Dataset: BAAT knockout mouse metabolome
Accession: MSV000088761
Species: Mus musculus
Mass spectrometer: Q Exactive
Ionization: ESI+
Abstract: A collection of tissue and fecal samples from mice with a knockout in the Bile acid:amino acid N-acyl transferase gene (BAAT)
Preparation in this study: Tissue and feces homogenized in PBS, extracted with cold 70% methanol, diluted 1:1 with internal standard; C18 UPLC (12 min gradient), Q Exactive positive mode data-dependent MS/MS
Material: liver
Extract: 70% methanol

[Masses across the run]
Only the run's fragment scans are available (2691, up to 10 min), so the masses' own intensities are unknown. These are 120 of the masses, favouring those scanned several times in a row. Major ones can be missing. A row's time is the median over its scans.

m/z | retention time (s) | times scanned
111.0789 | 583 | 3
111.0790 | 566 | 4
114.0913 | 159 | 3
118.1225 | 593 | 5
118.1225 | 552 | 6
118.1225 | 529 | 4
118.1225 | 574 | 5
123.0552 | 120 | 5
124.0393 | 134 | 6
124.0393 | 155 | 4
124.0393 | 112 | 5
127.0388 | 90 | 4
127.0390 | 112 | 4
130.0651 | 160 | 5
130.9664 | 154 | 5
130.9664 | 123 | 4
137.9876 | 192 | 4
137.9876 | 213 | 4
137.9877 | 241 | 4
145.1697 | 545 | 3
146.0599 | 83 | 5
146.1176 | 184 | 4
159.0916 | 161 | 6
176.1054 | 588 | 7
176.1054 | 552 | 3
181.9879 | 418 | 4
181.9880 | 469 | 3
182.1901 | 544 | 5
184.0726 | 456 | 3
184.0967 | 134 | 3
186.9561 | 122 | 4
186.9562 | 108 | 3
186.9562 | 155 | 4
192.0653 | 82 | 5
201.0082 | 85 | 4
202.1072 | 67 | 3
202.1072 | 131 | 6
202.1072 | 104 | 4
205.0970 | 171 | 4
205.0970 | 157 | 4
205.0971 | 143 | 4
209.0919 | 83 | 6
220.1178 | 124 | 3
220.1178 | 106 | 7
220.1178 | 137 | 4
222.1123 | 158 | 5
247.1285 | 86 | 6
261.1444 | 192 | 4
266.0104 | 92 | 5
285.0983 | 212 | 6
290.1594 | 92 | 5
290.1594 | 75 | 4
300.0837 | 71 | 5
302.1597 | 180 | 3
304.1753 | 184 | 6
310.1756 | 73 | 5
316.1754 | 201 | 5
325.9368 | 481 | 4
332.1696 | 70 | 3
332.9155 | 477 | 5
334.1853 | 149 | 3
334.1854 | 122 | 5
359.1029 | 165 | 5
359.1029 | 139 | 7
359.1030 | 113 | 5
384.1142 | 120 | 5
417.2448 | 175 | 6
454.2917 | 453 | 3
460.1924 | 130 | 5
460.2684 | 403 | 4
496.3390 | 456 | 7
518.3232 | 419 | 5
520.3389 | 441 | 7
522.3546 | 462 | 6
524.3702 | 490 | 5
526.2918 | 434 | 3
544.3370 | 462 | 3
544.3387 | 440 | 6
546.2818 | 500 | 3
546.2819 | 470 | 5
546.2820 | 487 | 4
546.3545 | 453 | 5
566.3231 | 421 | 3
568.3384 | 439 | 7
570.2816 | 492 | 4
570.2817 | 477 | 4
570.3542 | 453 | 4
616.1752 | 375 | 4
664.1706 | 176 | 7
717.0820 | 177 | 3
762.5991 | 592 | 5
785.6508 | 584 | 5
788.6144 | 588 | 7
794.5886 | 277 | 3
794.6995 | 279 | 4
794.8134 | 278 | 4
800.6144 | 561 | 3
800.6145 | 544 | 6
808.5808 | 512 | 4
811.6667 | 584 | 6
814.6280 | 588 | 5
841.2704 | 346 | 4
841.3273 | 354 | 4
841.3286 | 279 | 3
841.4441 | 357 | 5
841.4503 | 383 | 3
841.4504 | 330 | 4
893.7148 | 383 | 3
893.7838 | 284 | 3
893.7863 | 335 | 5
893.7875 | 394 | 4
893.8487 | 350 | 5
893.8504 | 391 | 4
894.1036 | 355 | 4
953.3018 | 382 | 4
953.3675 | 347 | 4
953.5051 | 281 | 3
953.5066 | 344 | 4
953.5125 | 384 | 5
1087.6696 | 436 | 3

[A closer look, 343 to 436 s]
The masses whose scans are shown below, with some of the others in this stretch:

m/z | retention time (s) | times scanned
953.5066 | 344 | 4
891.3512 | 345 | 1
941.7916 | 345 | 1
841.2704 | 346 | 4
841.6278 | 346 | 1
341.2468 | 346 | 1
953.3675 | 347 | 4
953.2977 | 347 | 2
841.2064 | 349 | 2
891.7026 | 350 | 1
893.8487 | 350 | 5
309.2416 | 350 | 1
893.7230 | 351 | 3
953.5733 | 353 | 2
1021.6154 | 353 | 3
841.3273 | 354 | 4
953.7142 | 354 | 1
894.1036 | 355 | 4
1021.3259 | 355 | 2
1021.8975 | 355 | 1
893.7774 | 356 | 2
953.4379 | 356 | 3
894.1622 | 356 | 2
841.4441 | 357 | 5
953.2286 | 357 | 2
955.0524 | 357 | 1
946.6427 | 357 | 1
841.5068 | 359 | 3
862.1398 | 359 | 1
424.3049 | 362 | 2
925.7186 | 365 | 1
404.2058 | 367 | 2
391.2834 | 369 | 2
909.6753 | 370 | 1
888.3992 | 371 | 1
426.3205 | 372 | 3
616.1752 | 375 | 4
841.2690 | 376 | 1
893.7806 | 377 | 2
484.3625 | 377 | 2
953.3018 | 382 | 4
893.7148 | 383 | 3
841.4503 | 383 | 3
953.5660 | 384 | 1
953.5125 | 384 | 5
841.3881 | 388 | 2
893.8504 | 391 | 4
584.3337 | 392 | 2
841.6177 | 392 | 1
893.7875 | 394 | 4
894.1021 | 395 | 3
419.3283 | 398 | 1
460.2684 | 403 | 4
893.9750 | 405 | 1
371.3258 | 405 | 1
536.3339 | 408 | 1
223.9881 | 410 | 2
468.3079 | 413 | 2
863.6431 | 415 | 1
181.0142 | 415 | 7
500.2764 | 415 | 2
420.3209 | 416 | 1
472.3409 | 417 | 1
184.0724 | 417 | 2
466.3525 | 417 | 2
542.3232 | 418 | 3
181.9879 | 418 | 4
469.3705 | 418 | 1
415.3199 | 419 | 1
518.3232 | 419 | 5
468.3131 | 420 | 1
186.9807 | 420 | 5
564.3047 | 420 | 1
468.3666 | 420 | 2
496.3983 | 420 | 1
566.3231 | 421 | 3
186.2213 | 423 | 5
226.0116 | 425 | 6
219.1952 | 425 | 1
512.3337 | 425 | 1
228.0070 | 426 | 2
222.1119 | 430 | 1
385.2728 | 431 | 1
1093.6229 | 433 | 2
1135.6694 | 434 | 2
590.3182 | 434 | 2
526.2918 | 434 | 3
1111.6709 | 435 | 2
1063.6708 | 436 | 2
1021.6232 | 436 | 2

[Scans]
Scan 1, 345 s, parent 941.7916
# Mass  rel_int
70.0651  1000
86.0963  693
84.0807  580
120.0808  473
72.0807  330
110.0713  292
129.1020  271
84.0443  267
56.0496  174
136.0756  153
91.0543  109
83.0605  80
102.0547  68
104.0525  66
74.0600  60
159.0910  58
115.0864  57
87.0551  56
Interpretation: By mass alone: 159.0910 C10H11N2+, 115.0864 C5H11N2O+, 110.0713 C5H8N3+, 102.0547 C4H8NO2+, 91.0543 C7H7+, 87.0551 C3H7N2O+, 86.0963 C5H12N+, 84.0807 C5H10N+, 84.0443 C4H6NO+, 83.0605 C4H7N2+, 74.0600 C3H8NO+, 72.0807 C4H10N+, 70.0651 C4H8N+, 56.0496 C3H6N+. Formula: undetermined. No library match.

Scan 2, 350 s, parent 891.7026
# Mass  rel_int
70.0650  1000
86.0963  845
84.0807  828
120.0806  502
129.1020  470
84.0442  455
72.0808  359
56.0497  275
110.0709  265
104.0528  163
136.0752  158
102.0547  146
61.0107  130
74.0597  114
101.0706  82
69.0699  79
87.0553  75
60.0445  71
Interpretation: By mass alone: 110.0709 C5H8N3+, 102.0547 C4H8NO2+, 101.0706 C4H9N2O+, 87.0553 C3H7N2O+, 86.0963 C5H12N+, 84.0807 C5H10N+, 84.0442 C4H6NO+, 74.0597 C3H8NO+, 72.0808 C4H10N+, 70.0650 C4H8N+, 69.0699 C5H9+, 60.0445 C2H6NO+, 56.0497 C3H6N+. Formula: undetermined. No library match.

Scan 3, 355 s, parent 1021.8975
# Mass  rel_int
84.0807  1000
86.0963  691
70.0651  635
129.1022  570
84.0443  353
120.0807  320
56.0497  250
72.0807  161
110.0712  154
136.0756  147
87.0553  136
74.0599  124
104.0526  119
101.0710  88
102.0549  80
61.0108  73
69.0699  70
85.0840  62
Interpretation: By mass alone: 110.0712 C5H8N3+, 102.0549 C4H8NO2+, 101.0710 C4H9N2O+, 87.0553 C3H7N2O+, 86.0963 C5H12N+, 84.0807 C5H10N+, 84.0443 C4H6NO+, 74.0599 C3H8NO+, 72.0807 C4H10N+, 70.0651 C4H8N+, 69.0699 C5H9+, 56.0497 C3H6N+. Formula: undetermined. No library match.

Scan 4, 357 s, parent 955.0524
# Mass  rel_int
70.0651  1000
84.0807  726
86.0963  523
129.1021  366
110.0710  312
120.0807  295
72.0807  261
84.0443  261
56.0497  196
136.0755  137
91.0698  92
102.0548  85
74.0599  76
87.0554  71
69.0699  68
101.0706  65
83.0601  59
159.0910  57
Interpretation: By mass alone: 159.0910 C10H11N2+, 110.0710 C5H8N3+, 102.0548 C4H8NO2+, 101.0706 C4H9N2O+, 87.0554 C3H7N2O+, 86.0963 C5H12N+, 84.0807 C5H10N+, 84.0443 C4H6NO+, 83.0601 C4H7N2+, 74.0599 C3H8NO+, 72.0807 C4H10N+, 70.0651 C4H8N+, 69.0699 C5H9+, 56.0497 C3H6N+. Formula: undetermined. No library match.

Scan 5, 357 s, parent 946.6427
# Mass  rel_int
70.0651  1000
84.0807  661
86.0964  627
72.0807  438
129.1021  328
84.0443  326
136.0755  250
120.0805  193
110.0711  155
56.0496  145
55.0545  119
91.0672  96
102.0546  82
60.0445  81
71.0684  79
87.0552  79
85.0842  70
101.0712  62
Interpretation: By mass alone: 110.0711 C5H8N3+, 102.0546 C4H8NO2+, 101.0712 C4H9N2O+, 87.0552 C3H7N2O+, 86.0964 C5H12N+, 84.0807 C5H10N+, 84.0443 C4H6NO+, 72.0807 C4H10N+, 70.0651 C4H8N+, 60.0445 C2H6NO+, 56.0496 C3H6N+, 55.0545 C4H7+. Formula: undetermined. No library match.

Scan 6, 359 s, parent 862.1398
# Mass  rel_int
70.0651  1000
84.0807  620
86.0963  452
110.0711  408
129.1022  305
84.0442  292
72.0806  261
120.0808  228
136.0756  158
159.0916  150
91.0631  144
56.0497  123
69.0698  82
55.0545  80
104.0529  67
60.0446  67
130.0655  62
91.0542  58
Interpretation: By mass alone: 159.0916 C10H11N2+, 130.0655 C9H8N+, 110.0711 C5H8N3+, 91.0542 C7H7+, 86.0963 C5H12N+, 84.0807 C5H10N+, 84.0442 C4H6NO+, 72.0806 C4H10N+, 70.0651 C4H8N+, 69.0698 C5H9+, 60.0446 C2H6NO+, 56.0497 C3H6N+, 55.0545 C4H7+. Formula: undetermined. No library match.

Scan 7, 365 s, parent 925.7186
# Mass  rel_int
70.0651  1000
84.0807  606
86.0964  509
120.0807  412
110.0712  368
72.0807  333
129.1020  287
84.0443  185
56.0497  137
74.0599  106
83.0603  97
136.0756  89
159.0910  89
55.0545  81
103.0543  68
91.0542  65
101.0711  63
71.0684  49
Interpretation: By mass alone: 159.0910 C10H11N2+, 110.0712 C5H8N3+, 103.0543 C8H7+, 101.0711 C4H9N2O+, 91.0542 C7H7+, 86.0964 C5H12N+, 84.0807 C5H10N+, 84.0443 C4H6NO+, 83.0603 C4H7N2+, 74.0599 C3H8NO+, 72.0807 C4H10N+, 70.0651 C4H8N+, 56.0497 C3H6N+, 55.0545 C4H7+. Formula: undetermined. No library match.

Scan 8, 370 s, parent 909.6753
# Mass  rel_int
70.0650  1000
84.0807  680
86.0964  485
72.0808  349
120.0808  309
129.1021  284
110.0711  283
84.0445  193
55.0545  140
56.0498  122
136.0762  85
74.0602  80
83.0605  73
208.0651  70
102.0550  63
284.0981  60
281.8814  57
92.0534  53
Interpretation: By mass alone: 110.0711 C5H8N3+, 102.0550 C4H8NO2+, 86.0964 C5H12N+, 84.0807 C5H10N+, 84.0445 C4H6NO+, 83.0605 C4H7N2+, 74.0602 C3H8NO+, 72.0808 C4H10N+, 70.0650 C4H8N+, 56.0498 C3H6N+, 55.0545 C4H7+. Formula: undetermined. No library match.

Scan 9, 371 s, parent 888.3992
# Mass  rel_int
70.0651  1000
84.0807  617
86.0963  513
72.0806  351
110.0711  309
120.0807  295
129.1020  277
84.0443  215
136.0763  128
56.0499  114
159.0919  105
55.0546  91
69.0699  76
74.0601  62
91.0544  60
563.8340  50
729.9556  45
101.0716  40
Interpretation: By mass alone: 159.0919 C10H11N2+, 110.0711 C5H8N3+, 91.0544 C7H7+, 86.0963 C5H12N+, 84.0807 C5H10N+, 84.0443 C4H6NO+, 74.0601 C3H8NO+, 72.0806 C4H10N+, 70.0651 C4H8N+, 69.0699 C5H9+, 56.0499 C3H6N+, 55.0546 C4H7+. Formula: undetermined. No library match.

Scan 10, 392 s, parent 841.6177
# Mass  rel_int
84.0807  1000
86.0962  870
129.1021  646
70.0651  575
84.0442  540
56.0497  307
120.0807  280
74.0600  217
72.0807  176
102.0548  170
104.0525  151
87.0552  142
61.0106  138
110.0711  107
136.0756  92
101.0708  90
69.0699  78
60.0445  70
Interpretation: By mass alone: 110.0711 C5H8N3+, 102.0548 C4H8NO2+, 101.0708 C4H9N2O+, 87.0552 C3H7N2O+, 86.0962 C5H12N+, 84.0807 C5H10N+, 84.0442 C4H6NO+, 74.0600 C3H8NO+, 72.0807 C4H10N+, 70.0651 C4H8N+, 69.0699 C5H9+, 60.0445 C2H6NO+, 56.0497 C3H6N+. Formula: undetermined. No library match.

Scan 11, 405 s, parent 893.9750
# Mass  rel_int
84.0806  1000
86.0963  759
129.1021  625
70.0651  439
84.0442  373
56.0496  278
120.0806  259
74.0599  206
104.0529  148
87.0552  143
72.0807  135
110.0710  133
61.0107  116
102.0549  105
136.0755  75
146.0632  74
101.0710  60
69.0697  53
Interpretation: By mass alone: 110.0710 C5H8N3+, 102.0549 C4H8NO2+, 101.0710 C4H9N2O+, 87.0552 C3H7N2O+, 86.0963 C5H12N+, 84.0806 C5H10N+, 84.0442 C4H6NO+, 74.0599 C3H8NO+, 72.0807 C4H10N+, 70.0651 C4H8N+, 69.0697 C5H9+, 56.0496 C3H6N+. Formula: undetermined. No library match.

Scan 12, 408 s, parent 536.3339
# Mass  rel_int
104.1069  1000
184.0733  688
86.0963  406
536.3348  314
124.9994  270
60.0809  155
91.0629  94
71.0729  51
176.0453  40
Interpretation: A weak lead: LPC 18:2;O, C26H50NO8P, [M+H]+.
Peak assignments:
60.0809 C3H10N+
86.0963 C5H12N+
104.1069 C5H14NO+
124.9994 C2H6O4P+
184.0733 C5H15NO4P+
536.3348 C26H51NO8P+ (precursor)

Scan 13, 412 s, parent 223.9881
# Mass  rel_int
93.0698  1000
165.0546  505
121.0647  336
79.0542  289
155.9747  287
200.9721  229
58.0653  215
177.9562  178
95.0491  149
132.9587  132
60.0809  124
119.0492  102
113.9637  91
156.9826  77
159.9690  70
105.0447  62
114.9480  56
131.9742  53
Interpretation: Reads as inorganic or metal-containing ion. A better scan would help confirm this.

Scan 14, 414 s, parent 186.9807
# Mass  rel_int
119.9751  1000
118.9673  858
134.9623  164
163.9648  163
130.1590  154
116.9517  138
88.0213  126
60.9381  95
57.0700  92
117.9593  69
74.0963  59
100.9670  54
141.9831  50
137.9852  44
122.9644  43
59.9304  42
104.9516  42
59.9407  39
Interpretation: Reads as inorganic or metal-containing ion.

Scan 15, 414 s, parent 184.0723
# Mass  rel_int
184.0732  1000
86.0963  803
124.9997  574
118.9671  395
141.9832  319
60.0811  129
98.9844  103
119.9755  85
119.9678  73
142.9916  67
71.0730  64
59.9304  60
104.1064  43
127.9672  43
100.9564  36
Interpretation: Likely Phosphocholine, C[N+](C)(C)CCOP(=O)([O-])O (C5H15NO4P, [M]+). Likely class: Organonitrogen compounds.
Chance of each structure for C5H14NO4P [M]+:
Phosphocholine, C[N+](C)(C)CCOP(=O)([O-])O, p=86%
something else, p=14%
Peak assignments:
60.0811 C3H10N+ protonated trimethylamine
86.0963 C5H12N+
98.9844 H4O4P+
104.1064 C5H14NO+ choline
124.9997 C2H6O4P+
184.0732 C5H15NO4P+ (precursor)

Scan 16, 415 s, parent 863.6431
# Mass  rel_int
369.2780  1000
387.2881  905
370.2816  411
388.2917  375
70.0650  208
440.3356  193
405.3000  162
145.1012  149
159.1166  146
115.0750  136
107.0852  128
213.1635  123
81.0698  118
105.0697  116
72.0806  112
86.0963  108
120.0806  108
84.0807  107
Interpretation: By mass alone: 159.1166 C12H15+, 145.1012 C11H13+, 115.0750 C6H11O2+, 107.0852 C8H11+, 105.0697 C8H9+, 86.0963 C5H12N+, 84.0807 C5H10N+, 81.0698 C6H9+, 72.0806 C4H10N+, 70.0650 C4H8N+. Formula: undetermined. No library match.

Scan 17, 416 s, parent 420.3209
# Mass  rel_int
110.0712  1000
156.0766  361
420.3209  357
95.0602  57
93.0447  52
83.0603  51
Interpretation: A weak lead: FA 18:1 amide of histidine, C24H41N3O3, [M+H]+.
Peak assignments:
83.0603 C4H7N2+
93.0447 C5H5N2+
95.0602 C5H7N2+
110.0712 C5H8N3+
156.0766 C6H10N3O2+
420.3209 C24H42N3O3+ (precursor)

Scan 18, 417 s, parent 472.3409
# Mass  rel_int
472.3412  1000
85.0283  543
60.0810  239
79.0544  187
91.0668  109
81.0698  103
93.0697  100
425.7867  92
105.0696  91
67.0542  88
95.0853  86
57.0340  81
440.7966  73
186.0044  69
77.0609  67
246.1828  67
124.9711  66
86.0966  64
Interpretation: Best ion formula, uncertain: C29H46NO4+.
Peak assignments:
57.0340 C3H5O+
60.0810 C3H10N+
67.0542 C5H7+
79.0544 C6H7+
81.0698 C6H9+
85.0283 C4H5O2+
86.0966 C5H12N+
93.0697 C7H9+
95.0853 C7H11+
105.0696 C8H9+
472.3412 C29H46NO4+ (precursor)

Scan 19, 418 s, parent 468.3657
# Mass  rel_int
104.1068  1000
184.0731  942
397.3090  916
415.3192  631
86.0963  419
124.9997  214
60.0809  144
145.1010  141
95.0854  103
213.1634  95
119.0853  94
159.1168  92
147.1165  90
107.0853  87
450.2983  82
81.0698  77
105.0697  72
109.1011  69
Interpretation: By mass alone: 159.1168 C12H15+, 147.1165 C11H15+, 145.1010 C11H13+, 119.0853 C9H11+, 109.1011 C8H13+, 107.0853 C8H11+, 105.0697 C8H9+, 104.1068 C5H14NO+, 95.0854 C7H11+, 86.0963 C5H12N+, 81.0698 C6H9+, 60.0809 C3H10N+. Formula: undetermined. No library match.

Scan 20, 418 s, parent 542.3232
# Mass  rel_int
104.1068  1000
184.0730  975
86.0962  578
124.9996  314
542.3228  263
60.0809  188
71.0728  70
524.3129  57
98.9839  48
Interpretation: LPC 20:5, C28H48NO7P, [M+H]+; lysophosphatidylcholine by its class-specific fragments.
Peak assignments:
60.0809 C3H10N+
86.0962 C5H12N+
98.9839 H4O4P+
104.1068 C5H14NO+
124.9996 C2H6O4P+
184.0730 C5H15NO4P+
524.3129 C28H47NO6P+
542.3228 C28H49NO7P+ (precursor)

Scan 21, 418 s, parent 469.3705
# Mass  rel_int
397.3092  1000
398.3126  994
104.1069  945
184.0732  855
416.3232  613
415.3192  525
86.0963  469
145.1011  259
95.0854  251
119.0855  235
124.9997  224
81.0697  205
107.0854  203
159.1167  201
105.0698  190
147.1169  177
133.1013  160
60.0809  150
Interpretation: By mass alone: 159.1167 C12H15+, 147.1169 C11H15+, 145.1011 C11H13+, 133.1013 C10H13+, 119.0855 C9H11+, 107.0854 C8H11+, 105.0698 C8H9+, 104.1069 C5H14NO+, 95.0854 C7H11+, 86.0963 C5H12N+, 81.0697 C6H9+, 60.0809 C3H10N+. Formula: undetermined. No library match.

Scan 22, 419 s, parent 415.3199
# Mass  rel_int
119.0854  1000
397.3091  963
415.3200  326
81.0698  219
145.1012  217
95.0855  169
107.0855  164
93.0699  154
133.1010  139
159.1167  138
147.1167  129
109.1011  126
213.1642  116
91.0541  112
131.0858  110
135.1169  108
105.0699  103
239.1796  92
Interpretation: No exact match. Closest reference: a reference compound, CCOC(=O)CCC(C)C1CCC2C3CCC4CC(O)CCC4(C)C3CC(O)C12C ([M+H-H2O]+ 403.3207), shifted by +12.0000 (+C). That gives C27H43O3+. The link is tentative.
Peak assignments:
81.0698 C6H9+
91.0541 C7H7+
93.0699 C7H9+
95.0855 C7H11+
105.0699 C8H9+
107.0855 C8H11+
109.1011 C8H13+
119.0854 C9H11+
131.0858 C10H11+
133.1010 C10H13+
135.1169 C10H15+
145.1012 C11H13+
147.1167 C11H15+
159.1167 C12H15+
213.1642 C16H21+
397.3091 C27H41O2+
415.3200 C27H43O3+ (precursor)

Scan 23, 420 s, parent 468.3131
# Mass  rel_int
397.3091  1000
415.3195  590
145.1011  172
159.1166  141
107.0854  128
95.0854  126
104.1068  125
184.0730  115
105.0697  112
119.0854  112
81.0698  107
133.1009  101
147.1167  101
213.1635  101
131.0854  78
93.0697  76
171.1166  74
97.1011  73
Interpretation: By mass alone: 171.1166 C13H15+, 159.1166 C12H15+, 147.1167 C11H15+, 145.1011 C11H13+, 133.1009 C10H13+, 131.0854 C10H11+, 119.0854 C9H11+, 107.0854 C8H11+, 105.0697 C8H9+, 104.1068 C5H14NO+, 97.1011 C7H13+, 95.0854 C7H11+, 93.0697 C7H9+, 81.0698 C6H9+. Formula: undetermined. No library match.

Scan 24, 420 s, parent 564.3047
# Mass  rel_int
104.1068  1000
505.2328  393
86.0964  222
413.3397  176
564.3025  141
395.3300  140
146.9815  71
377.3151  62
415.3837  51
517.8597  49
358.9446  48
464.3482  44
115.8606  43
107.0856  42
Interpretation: Appears at about the same time as scan 20, and together they fit one molecule, C28H48NO7P, as [M+H]+ there and [M+Na]+ here. A weak lead: LPC 20:5, C28H48NO7P, [M+Na]+.
Peak assignments:
86.0964 C5H12N+
104.1068 C5H14NO+
107.0856 C8H11+
146.9815 C2H5NaO4P+
413.3397 C26H46NaO2+
505.2328 C25H39NaO7P+
564.3025 C28H48NNaO7P+ (precursor)

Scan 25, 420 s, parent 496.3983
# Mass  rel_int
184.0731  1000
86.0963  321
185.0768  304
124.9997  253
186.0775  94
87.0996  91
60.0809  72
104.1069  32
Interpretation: By mass alone: 86.0963 C5H12N+, 60.0809 C3H10N+. Formula: undetermined. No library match.

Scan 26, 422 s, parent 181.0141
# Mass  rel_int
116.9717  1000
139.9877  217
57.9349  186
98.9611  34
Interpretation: Reads as inorganic or metal-containing ion.

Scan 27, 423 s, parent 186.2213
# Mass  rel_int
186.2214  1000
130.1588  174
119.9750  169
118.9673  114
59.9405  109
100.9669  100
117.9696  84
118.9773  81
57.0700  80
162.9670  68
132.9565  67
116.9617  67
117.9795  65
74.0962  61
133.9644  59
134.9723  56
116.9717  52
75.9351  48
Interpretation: Ion formula C12H28N+; adduct and structure open.

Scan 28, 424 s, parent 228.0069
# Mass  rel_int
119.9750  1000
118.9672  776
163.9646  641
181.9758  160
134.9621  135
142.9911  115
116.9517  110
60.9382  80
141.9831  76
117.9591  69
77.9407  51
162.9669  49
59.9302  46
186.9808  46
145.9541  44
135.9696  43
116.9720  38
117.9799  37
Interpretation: Reads as inorganic or metal-containing ion.

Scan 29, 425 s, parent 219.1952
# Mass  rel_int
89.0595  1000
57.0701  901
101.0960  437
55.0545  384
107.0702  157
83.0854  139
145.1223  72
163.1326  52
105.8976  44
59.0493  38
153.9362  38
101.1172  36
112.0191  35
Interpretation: Likely 1-[2-(2-butoxyethoxy)ethoxy]butane, CCCCOCCOCCOCCCC (C12H26O3, [M+H]+). Likely class: Organooxygen compounds.
Chance of each structure for C12H26O3 [M+H]+:
1-[2-(2-butoxyethoxy)ethoxy]butane, CCCCOCCOCCOCCCC, p=72%
something else, p=28%
Peak assignments:
55.0545 C4H7+
57.0701 C4H9+ (piece *CCCC)
83.0854 C6H11+
101.0960 C6H13O+ (piece *CCOCCCC)
107.0702 C4H11O3+
145.1223 C8H17O2+ (piece *CCOCCOCCCC)
163.1326 C8H19O3+ (piece *OCCOCCOCCCC)

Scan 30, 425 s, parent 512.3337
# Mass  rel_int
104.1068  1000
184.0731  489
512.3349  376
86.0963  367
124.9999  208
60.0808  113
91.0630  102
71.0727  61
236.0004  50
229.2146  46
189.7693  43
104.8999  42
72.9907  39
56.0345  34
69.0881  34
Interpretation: A weak lead: LPC 16:0;O, C24H50NO8P, [M+H]+.
Peak assignments:
60.0808 C3H10N+
86.0963 C5H12N+
104.1068 C5H14NO+
124.9999 C2H6O4P+
184.0731 C5H15NO4P+
512.3349 C24H51NO8P+ (precursor)

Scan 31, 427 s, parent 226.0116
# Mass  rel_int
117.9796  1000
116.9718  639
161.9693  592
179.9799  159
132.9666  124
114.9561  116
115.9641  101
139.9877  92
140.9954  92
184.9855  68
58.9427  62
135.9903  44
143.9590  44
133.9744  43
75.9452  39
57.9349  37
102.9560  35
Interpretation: Reads as inorganic or metal-containing ion.

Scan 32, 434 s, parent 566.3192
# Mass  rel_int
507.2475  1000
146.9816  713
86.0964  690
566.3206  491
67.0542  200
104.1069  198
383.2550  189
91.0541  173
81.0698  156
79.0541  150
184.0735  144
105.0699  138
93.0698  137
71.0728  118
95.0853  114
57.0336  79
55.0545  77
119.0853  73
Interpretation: Ion C28H50NNaO7P+, likely [M+Na]+ of C28H50NO7P; structure open. Likely class: Glycerophospholipids.
Peak assignments:
55.0545 C4H7+
57.0336 C3H5O+
67.0542 C5H7+
79.0541 C6H7+
81.0698 C6H9+
86.0964 C5H12N+
91.0541 C7H7+
93.0698 C7H9+
95.0853 C7H11+
104.1069 C5H14NO+
105.0699 C8H9+
119.0853 C9H11+
146.9816 C2H5NaO4P+
507.2475 C25H41NaO7P+
566.3206 C28H50NNaO7P+ (precursor)

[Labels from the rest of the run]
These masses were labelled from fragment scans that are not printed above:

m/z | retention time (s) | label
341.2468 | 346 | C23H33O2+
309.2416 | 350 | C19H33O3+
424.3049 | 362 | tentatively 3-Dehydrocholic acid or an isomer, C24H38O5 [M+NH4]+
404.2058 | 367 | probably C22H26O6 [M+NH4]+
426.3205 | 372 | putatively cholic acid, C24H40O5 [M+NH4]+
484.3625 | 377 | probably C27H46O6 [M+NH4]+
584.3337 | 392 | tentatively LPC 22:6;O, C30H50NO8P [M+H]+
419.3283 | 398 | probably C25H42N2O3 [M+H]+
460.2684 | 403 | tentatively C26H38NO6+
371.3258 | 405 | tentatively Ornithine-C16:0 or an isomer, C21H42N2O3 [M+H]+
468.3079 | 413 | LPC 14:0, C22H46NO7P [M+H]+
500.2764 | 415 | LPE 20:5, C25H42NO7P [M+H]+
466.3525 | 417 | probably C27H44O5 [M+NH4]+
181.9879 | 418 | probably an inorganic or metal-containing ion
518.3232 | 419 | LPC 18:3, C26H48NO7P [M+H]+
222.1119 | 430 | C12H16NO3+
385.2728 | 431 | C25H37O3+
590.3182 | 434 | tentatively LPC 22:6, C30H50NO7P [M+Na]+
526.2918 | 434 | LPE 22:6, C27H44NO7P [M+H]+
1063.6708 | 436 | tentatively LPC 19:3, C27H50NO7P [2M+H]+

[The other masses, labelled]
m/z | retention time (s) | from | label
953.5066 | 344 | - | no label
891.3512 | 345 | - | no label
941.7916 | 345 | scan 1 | no label
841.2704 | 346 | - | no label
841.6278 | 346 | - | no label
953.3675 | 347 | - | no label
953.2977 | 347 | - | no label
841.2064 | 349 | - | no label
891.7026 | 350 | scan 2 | no label
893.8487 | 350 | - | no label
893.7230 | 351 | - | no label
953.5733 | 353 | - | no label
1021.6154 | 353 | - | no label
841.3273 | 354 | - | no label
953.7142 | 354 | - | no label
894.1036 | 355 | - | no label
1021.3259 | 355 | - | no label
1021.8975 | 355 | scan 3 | no label
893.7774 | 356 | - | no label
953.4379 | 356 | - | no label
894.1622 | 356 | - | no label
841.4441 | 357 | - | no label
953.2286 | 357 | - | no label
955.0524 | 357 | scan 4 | no label
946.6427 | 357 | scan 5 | no label
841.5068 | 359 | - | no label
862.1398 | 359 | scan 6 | no label
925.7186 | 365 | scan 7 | no label
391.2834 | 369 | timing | probably [M+H-H2O]+ of the molecule that gives 426.3205 (putatively cholic acid)
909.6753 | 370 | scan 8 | no label
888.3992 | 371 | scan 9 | no label
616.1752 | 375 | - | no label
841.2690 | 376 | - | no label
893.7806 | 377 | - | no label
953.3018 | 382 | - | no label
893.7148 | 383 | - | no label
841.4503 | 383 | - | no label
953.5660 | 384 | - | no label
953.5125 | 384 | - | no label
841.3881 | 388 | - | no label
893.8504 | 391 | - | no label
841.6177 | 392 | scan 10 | no label
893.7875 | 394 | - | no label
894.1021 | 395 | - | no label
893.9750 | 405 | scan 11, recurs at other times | no label (perhaps background, or a peak's tail)
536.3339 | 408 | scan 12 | tentatively LPC 18:2;O, C26H50NO8P [M+H]+
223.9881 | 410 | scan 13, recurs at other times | probably an inorganic or metal-containing ion (perhaps background, or a peak's tail)
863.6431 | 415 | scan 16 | no label
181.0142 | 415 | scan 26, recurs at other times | probably an inorganic or metal-containing ion (perhaps background, or a peak's tail)
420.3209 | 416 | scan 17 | tentatively FA 18:1 amide of histidine, C24H41N3O3 [M+H]+
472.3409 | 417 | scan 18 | tentatively C29H46NO4+
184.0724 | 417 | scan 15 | likely Phosphocholine, C5H15NO4P [M]+
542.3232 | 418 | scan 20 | LPC 20:5, C28H48NO7P [M+H]+
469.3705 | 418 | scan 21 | no label
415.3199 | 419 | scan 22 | C27H43O3+
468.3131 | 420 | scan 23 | no label
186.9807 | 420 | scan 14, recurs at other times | probably an inorganic or metal-containing ion (perhaps background, or a peak's tail)
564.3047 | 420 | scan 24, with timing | probably [M+Na]+ of the molecule that gives 542.3232 (LPC 20:5)
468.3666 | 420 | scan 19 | no label
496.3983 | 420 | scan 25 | no label
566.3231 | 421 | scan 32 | probably C28H50NO7P [M+Na]+
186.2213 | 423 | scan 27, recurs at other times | probably C12H28N+ (perhaps background, or a peak's tail)
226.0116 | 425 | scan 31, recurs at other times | probably an inorganic or metal-containing ion (perhaps background, or a peak's tail)
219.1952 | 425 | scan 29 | likely 1-[2-(2-butoxyethoxy)ethoxy]butane, C12H26O3 [M+H]+, usually a lab contaminant
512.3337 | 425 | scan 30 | tentatively LPC 16:0;O, C24H50NO8P [M+H]+
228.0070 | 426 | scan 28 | probably an inorganic or metal-containing ion
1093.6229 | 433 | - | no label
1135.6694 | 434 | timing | probably [2M+H]+ of the molecule that gives 590.3182 (tentatively LPC 22:6)
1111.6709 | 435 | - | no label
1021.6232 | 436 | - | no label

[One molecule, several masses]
- At 372 s, 2 masses probably come from one molecule, putatively cholic acid (C24H40O5): 426.3205 [M+NH4]+ and 391.2834 [M+H-H2O]+.
- At 418 s, 2 masses probably come from one molecule, LPC 20:5 (C28H48NO7P): 542.3232 [M+H]+ and 564.3047 [M+Na]+.
- At 434 s, 2 masses probably come from one molecule, tentatively LPC 22:6 (C30H50NO7P): 590.3182 [M+Na]+ and 1135.6694 [2M+H]+.